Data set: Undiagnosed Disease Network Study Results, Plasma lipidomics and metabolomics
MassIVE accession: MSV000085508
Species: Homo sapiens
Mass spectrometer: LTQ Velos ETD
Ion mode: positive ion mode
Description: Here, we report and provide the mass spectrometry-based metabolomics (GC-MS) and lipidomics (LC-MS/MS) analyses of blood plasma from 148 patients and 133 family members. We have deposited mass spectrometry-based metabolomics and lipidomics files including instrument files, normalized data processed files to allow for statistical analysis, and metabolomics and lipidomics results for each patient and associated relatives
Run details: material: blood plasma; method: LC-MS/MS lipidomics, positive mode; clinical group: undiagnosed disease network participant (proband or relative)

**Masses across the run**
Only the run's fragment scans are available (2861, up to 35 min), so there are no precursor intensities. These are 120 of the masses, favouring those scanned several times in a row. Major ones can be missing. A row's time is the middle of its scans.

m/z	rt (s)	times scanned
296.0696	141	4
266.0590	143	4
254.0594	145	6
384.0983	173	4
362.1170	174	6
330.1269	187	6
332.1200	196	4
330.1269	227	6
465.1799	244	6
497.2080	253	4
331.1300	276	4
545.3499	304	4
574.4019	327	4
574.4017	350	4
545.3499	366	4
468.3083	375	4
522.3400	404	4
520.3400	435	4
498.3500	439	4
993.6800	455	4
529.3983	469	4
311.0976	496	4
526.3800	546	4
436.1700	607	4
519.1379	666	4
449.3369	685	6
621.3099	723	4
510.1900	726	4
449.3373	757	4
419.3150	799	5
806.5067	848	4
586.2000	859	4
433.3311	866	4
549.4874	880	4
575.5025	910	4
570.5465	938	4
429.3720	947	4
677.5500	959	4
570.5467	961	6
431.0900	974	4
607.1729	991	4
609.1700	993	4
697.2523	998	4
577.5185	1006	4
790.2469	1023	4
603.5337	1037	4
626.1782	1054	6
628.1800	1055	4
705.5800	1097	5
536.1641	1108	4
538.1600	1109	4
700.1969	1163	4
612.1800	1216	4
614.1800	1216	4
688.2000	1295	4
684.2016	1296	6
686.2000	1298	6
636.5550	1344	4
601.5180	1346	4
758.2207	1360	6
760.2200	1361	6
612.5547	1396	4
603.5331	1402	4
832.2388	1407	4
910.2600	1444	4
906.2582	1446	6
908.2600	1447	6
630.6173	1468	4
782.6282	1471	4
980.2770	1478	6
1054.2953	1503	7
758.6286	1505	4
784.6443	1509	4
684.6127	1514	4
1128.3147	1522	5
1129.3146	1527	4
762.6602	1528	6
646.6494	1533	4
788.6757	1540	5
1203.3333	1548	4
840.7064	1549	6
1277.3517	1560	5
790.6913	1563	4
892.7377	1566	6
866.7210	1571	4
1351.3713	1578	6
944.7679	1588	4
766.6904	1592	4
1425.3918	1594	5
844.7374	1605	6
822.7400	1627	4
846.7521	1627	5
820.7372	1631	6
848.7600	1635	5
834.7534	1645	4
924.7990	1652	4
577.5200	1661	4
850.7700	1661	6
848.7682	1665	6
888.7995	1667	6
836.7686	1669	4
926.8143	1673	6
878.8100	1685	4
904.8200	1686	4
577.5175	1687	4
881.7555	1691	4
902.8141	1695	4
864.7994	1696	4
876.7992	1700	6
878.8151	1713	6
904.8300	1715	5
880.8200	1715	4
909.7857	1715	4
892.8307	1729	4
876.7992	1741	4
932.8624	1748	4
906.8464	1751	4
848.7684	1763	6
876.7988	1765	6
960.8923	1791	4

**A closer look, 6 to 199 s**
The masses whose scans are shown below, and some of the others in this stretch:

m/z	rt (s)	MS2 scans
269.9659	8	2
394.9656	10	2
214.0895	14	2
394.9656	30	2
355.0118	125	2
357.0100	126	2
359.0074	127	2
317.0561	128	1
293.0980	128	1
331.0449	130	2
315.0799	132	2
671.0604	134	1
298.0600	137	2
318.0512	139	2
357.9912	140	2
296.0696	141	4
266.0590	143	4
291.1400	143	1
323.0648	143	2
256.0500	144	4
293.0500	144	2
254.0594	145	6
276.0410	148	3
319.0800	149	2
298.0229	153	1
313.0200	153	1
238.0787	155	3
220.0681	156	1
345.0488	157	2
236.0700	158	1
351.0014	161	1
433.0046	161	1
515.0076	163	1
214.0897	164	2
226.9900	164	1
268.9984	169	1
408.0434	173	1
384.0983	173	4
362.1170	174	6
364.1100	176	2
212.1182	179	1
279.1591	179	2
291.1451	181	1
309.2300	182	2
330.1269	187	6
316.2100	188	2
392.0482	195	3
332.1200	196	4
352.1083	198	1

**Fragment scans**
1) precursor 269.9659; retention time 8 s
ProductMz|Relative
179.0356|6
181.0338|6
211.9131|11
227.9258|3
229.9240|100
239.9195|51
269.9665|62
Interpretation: Reads as inorganic or metal-containing ion. Confidence 0.80.

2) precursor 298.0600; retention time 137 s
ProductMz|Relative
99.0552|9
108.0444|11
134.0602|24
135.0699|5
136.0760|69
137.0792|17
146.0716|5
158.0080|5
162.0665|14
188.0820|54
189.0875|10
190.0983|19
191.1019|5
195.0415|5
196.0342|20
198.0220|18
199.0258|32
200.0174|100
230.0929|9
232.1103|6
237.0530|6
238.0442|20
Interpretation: By mass alone: 136.0760 C8H10NO+, 108.0444 C6H6NO+, 99.0552 C4H7N2O+. No confident formula. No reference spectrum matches.

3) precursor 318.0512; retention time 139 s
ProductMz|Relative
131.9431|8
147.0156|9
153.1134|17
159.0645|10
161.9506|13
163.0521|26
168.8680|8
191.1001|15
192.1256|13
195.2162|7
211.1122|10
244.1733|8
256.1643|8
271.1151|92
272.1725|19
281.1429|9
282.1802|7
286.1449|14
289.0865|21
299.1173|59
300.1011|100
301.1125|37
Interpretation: Ion formula probably C12H13N3NaO4S+. Another ion of the same compound would help confirm this. Some main peaks are unassigned, so the spectrum may be mixed.

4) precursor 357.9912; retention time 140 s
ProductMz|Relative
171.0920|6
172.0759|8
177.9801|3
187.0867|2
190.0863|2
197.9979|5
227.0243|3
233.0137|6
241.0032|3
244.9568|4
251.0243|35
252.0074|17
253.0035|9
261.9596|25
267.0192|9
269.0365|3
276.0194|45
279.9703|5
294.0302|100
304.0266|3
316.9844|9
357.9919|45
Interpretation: Probably not a sample metabolite as such: iron adduct ion, FeC16H13NO3Cl+. Confidence 0.81.

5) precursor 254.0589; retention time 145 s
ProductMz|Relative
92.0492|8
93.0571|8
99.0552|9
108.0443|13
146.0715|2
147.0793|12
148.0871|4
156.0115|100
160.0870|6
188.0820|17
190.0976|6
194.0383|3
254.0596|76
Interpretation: Ion C10H12N3O3S+, likely [M+H]+ of C10H11N3O3S; structure open. Confidence 1.00. Class: Benzene and substituted derivatives.
Fragment ions: m/z 92.0492 C6H6N+; m/z 99.0552 C4H7N2O+; m/z 108.0443 C6H6NO+; m/z 147.0793 C8H9N3+•; m/z 156.0115 C6H6NO2S+; m/z 160.0870 C9H10N3+; m/z 188.0820 C10H10N3O+; m/z 190.0976 C10H12N3O+; m/z 254.0596 C10H12N3O3S+ precursor

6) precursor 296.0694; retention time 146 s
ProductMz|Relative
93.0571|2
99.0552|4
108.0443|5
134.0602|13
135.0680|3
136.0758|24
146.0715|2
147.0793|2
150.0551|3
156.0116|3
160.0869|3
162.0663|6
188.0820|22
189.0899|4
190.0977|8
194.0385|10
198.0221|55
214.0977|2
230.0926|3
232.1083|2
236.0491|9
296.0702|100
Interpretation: [M+H]+ of Acetyl-sulfamethoxazole (C12H13N3O4S); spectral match. N(c1cc(C)on1)S(=O)(=O)c1ccc(NC(C)=O)cc1 A positional isomer or stereoisomer could give the same spectrum. Belongs to Benzenoids > Benzene and substituted derivatives.
Fragment ions: m/z 99.0552 C4H7N2O+ from *Nc1cc(C)on1; m/z 108.0443 C6H6NO+; m/z 134.0602 C8H8NO+ from *c1ccc(NC(C)=O)cc1; m/z 136.0758 C8H10NO+ from *c1ccc(NC(C)=O)cc1; m/z 146.0715 C8H8N3+; m/z 150.0551 C8H8NO2+; m/z 156.0116 C6H6NO2S+; m/z 160.0869 C9H10N3+; m/z 162.0663 C8H8N3O+; m/z 188.0820 C10H10N3O+; m/z 190.0977 C10H12N3O+; m/z 194.0385 C8H8N3OS+; m/z 198.0221 C8H8NO3S+ from *S(=O)(=O)c1ccc(NC(C)=O)cc1; m/z 230.0926 C12H12N3O2+; m/z 232.1083 C12H14N3O2+; m/z 236.0491 C10H10N3O2S+; m/z 296.0702 C12H14N3O4S+ precursor

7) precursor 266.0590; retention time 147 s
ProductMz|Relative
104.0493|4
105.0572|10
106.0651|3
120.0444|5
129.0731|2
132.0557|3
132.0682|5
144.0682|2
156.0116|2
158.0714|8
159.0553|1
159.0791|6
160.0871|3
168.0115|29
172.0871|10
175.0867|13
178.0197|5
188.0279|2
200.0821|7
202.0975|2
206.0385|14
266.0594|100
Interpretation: Ion C11H12N3O3S+, likely [M+H]+ of C11H11N3O3S; structure open. Confidence 0.94.
Structure candidates for C11H11N3O3S [M+H]+, most likely first: C=Nc1ccc(S(=O)(=O)Nc2cc(C)on2)cc1 (in silico) (0.18); none of these (0.82)
Fragment ions: m/z 104.0493 C7H6N+; m/z 105.0572 C7H7N+•; m/z 106.0651 C7H8N+; m/z 120.0444 C7H6NO+; m/z 132.0557 C7H6N3+; m/z 132.0682 C8H8N2+•; m/z 156.0116 C6H6NO2S+; m/z 158.0714 C9H8N3+; m/z 159.0553 C9H7N2O+; m/z 159.0791 C9H9N3+•; m/z 160.0871 C9H10N3+; m/z 168.0115 C7H6NO2S+; m/z 172.0871 C10H10N3+; m/z 175.0867 C10H11N2O+; m/z 178.0197 C8H6N2OS+•; m/z 188.0279 C9H6N3S+; m/z 200.0821 C11H10N3O+; m/z 202.0975 C11H12N3O+; m/z 206.0385 C9H8N3OS+; m/z 266.0594 C11H12N3O3S+ precursor

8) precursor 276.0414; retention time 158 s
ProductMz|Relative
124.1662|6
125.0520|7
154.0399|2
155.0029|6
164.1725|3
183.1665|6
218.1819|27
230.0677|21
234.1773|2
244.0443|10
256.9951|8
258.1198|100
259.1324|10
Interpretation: This mass peaks at the same time as that of scan 5, and the two masses fit one molecule, C10H11N3O3S, as [M+H]+ there and [M+Na]+ here. That would make the ion C10H11N3NaO3S+.

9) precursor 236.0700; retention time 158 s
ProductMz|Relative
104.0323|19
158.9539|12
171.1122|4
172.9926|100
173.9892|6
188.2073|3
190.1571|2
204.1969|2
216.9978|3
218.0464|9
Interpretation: Ion formula C10H15NNaO2S+; adduct and structure open. Another ion of the same compound would help confirm this. Some main peaks are unassigned, so the spectrum may be mixed.

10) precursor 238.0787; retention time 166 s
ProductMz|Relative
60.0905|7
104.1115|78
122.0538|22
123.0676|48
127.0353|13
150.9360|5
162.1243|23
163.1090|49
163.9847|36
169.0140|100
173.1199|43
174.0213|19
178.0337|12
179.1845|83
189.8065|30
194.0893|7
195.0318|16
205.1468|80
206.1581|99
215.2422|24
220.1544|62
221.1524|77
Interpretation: Ion formula C11H10F2N3O+; adduct and structure open. A better scan would help confirm this. Some main peaks are unassigned, so the spectrum may be mixed.

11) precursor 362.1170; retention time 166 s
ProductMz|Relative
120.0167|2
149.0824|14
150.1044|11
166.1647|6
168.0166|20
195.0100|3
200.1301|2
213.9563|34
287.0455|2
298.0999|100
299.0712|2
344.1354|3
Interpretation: Likely Omeprazole sulfone, COc1ccc2nc(S(=O)(=O)Cc3ncc(C)c(OC)c3C)[nH]c2c1 (C17H19N3O4S, [M+H]+). Confidence 0.88. Class: Benzimidazoles. A better scan would help confirm this.
Structure candidates for C17H19N3O4S [M+H]+, most likely first: Omeprazole sulfone, COc1ccc2nc(S(=O)(=O)Cc3ncc(C)c(OC)c3C)[nH]c2c1 (0.88); none of these (0.12)
Fragment ions: m/z 150.1044 C10H14O+•; m/z 168.0166 C6H4N2O4+•; m/z 298.0999 C16H16N3OS+

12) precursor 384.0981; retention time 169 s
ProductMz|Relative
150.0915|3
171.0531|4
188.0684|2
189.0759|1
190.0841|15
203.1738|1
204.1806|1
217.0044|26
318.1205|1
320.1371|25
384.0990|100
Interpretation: Elutes with scan 11, and together they fit one molecule, C17H19N3O4S, as [M+H]+ there and [M+Na]+ here. Likely Omeprazole sulfone, COc1ccc2nc(S(=O)(=O)Cc3ncc(C)c(OC)c3C)[nH]c2c1 (C17H19N3O4S, [M+Na]+). Confidence 0.88. Class: Benzimidazoles.
Structure candidates for C17H19N3O4S [M+Na]+, most likely first: Omeprazole sulfone, COc1ccc2nc(S(=O)(=O)Cc3ncc(C)c(OC)c3C)[nH]c2c1 (0.88); 5-hydroxyomeprazole, COc1ccc2nc([S+]([O-])Cc3ncc(CO)c(OC)c3C)[nH]c2c1 (0.05); none of these (0.07)
Fragment ions: m/z 150.0915 C9H12NO+ from *Cc1ncc(C)c(OC)c1C; m/z 171.0531 C8H8N2NaO+; m/z 188.0684 C9H11NNaO2+; m/z 190.0841 C9H13NNaO2+; m/z 217.0044 C8H6N2NaO2S+; m/z 320.1371 C17H19N3NaO2+; m/z 384.0990 C17H19N3NaO4S+ precursor

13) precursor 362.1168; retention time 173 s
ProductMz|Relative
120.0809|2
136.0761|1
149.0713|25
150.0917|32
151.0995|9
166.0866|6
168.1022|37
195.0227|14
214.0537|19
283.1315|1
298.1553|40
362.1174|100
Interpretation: [M+H]+ of C17H19N3O4S. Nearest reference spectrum Omeprazole sulfone, COc1ccc2[nH]c(S(=O)(=O)Cc3ncc(C)c(OC)c3C)nc2c1; the fit is partial, so an isomer is as likely. (Benzimidazoles).
Fragment ions: m/z 120.0809 C8H10N+; m/z 136.0761 C8H10NO+; m/z 149.0713 C8H9N2O+; m/z 150.0917 C9H12NO+; m/z 151.0995 C9H13NO+•; m/z 166.0866 C9H12NO2+; m/z 168.1022 C9H14NO2+; m/z 214.0537 C9H12NO3S+; m/z 298.1553 C17H20N3O2+; m/z 362.1174 C17H20N3O4S+ precursor

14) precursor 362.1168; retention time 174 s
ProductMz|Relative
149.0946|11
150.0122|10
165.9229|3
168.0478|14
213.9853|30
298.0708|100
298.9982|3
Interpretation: Ion formula C17H20N3O4S+; adduct and structure open. A better scan would help confirm this. Some main peaks are unassigned, so the spectrum may be mixed.

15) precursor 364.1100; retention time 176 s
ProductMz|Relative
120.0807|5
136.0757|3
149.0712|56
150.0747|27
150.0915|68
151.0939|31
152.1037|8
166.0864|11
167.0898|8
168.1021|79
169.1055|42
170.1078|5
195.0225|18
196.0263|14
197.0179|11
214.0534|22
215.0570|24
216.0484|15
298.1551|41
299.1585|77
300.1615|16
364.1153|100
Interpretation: By mass alone: 150.0915 C9H12NO+, 120.0807 C8H10N+. No confident formula. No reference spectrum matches.

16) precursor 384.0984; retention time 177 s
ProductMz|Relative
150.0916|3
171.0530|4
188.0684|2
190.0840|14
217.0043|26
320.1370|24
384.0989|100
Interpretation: Comes out with scan 11, and together they fit one molecule, C17H19N3O4S, as [M+H]+ there and [M+Na]+ here. Likely Omeprazole sulfone, COc1ccc2nc(S(=O)(=O)Cc3ncc(C)c(OC)c3C)[nH]c2c1 (C17H19N3O4S, [M+Na]+). Confidence 0.88. Class: Benzimidazoles.
Structure candidates for C17H19N3O4S [M+Na]+, most likely first: Omeprazole sulfone, COc1ccc2nc(S(=O)(=O)Cc3ncc(C)c(OC)c3C)[nH]c2c1 (0.88); 5-hydroxyomeprazole, COc1ccc2nc([S+]([O-])Cc3ncc(CO)c(OC)c3C)[nH]c2c1 (0.05); none of these (0.07)
Fragment ions: m/z 150.0916 C9H12NO+ from *Cc1ncc(C)c(OC)c1C; m/z 171.0530 C8H8N2NaO+; m/z 188.0684 C9H11NNaO2+; m/z 190.0840 C9H13NNaO2+; m/z 217.0043 C8H6N2NaO2S+; m/z 320.1370 C17H19N3NaO2+; m/z 384.0989 C17H19N3NaO4S+ precursor

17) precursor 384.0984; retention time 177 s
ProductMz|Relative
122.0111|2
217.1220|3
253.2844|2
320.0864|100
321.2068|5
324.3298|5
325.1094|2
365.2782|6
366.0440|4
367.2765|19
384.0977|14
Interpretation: Appears at about the same time as scan 11, and the two masses fit one molecule, C17H19N3O4S, as [M+H]+ there and [M+Na]+ here. So this ion is probably C17H19N3NaO4S+.

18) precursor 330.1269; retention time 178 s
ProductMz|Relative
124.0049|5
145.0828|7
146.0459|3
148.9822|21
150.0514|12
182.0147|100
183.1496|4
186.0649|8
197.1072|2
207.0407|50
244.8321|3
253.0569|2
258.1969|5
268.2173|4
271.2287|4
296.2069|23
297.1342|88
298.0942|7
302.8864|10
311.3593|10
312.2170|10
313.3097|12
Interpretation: Ion formula C17H20N3O2S+; adduct and structure open. A better scan would help confirm this. Some main peaks are unassigned, so the spectrum may be mixed.

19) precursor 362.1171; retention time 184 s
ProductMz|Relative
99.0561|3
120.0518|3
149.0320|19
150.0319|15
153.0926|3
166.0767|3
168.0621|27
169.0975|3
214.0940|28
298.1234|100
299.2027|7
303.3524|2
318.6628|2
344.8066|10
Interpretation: Ion formula C17H20N3O4S+; adduct and structure open. A better scan would help confirm this.

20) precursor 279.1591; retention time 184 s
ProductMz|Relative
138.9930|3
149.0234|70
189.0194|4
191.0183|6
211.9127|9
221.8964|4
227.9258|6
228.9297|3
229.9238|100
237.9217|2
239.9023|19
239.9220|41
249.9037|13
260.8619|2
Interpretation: Ion formula probably C16H23O4+. Some main peaks are unassigned, so the spectrum may be mixed.

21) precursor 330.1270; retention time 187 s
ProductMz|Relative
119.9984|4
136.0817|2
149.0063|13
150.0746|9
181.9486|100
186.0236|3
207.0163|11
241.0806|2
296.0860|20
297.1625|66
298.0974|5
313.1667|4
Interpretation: Ion formula C17H20N3O2S+; adduct and structure open. A better scan would help confirm this. Some main peaks are unassigned, so the spectrum may be mixed.

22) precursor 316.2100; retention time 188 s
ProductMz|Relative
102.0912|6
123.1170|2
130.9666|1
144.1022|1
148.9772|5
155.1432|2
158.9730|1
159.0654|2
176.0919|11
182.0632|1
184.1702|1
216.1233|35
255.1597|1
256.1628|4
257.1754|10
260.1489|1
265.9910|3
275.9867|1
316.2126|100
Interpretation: Ion C16H30NO5+, likely [M+H]+ of C16H29NO5; structure open. Confidence 0.76.
Structure candidates for C16H29NO5 [M+H]+, most likely first: COC(=O)CCC(=O)OCCN1C(C)(C)CC(O)CC1(C)C (0.37); C=C(CC(=O)OC)OOCCN1C(C)(C)CC(O)CC1(C)C (0.17); none of these (0.46)
Fragment ions: m/z 102.0912 C5H12NO+; m/z 123.1170 C9H15+; m/z 155.1432 C10H19O+; m/z 159.0654 C7H11O4+; m/z 176.0919 C7H14NO4+; m/z 216.1233 C10H18NO4+; m/z 257.1754 C14H25O4+; m/z 316.2126 C16H30NO5+ precursor

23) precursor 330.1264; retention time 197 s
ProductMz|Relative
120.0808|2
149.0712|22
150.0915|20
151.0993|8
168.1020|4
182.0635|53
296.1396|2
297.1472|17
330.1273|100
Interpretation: C17H19N3O2S, seen as [M+H]+. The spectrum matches Ufiprazole, c1cc2nc(SCc3ncc(C)c(OC)c3C)[nH]c2cc1OC (MSI level 2). Class: Benzimidazoles.
Fragment ions: m/z 149.0712 C8H9N2O+ from *c1nc2ccc(OC)cc2[nH]1; m/z 150.0915 C9H12NO+ from *Cc1ncc(C)c(OC)c1C; m/z 151.0993 C9H13NO+•; m/z 168.1020 C9H14NO2+; m/z 182.0635 C9H12NOS+ from *SCc1ncc(C)c(OC)c1C; m/z 297.1472 C17H19N3O2+•; m/z 330.1273 C17H20N3O2S+ precursor

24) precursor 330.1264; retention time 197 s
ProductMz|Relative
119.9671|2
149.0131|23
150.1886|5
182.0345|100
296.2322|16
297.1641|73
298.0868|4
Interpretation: Ion formula probably C17H20N3O2S+.

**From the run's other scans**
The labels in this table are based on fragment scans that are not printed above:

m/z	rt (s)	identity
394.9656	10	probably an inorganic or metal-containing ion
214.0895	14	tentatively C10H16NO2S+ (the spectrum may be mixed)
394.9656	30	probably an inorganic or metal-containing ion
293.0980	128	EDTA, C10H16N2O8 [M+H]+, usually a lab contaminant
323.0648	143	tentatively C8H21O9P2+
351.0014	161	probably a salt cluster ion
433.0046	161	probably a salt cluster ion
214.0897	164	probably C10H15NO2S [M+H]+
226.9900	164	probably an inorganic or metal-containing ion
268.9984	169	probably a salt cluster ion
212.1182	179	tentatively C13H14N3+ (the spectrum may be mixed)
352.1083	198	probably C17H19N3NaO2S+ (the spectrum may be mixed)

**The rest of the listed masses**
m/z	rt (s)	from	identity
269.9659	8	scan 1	probably an inorganic or metal-containing ion
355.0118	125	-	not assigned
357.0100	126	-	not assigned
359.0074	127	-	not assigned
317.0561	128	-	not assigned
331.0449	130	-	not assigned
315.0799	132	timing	probably [M+Na]+ of the molecule that gives 293.0980 (EDTA), usually a lab contaminant
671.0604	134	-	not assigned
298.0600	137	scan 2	not assigned
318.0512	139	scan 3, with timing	probably [M+Na]+ of the molecule that gives 296.0696 (putatively Acetyl-sulfamethoxazole)
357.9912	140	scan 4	probably an iron adduct ion
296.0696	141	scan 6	putatively Acetyl-sulfamethoxazole, C12H13N3O4S [M+H]+
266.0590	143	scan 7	probably C11H11N3O3S [M+H]+
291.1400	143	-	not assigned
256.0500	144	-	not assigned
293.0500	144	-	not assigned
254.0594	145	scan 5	probably C10H11N3O3S [M+H]+
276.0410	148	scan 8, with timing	probably [M+Na]+ of the molecule that gives 254.0594 (C10H11N3O3S)
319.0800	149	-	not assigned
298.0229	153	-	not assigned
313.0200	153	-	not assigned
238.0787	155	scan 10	probably C11H10F2N3O+ (the spectrum may be mixed)
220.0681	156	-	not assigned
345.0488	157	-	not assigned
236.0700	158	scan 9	probably C10H15NNaO2S+ (the spectrum may be mixed)
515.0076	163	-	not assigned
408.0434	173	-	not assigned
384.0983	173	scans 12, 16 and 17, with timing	probably [M+Na]+ of the molecule that gives 362.1170 (likely Omeprazole sulfone)
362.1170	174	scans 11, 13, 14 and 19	likely Omeprazole sulfone, C17H19N3O4S [M+H]+
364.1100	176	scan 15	not assigned
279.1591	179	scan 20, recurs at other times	tentatively C16H23O4+ (the spectrum may be mixed) (perhaps background, or a peak's tail)
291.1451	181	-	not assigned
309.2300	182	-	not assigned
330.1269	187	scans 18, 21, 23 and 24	putatively Ufiprazole, C17H19N3O2S [M+H]+
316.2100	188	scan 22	probably C16H29NO5 [M+H]+
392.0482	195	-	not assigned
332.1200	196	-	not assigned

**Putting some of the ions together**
- At 128 s, 2 masses probably come from one molecule, EDTA (C10H16N2O8), usually a lab contaminant: 293.0980 [M+H]+ and 315.0799 [M+Na]+.
- At 141 s, 2 masses probably come from one molecule, putatively Acetyl-sulfamethoxazole (C12H13N3O4S): 296.0696 [M+H]+ and 318.0512 [M+Na]+.
- At 145 s, 2 masses probably come from one molecule, C10H11N3O3S: 254.0594 [M+H]+ and 276.0410 [M+Na]+.
- At 174 s, 2 masses probably come from one molecule, likely Omeprazole sulfone (C17H19N3O4S): 362.1170 [M+H]+ and 384.0983 [M+Na]+.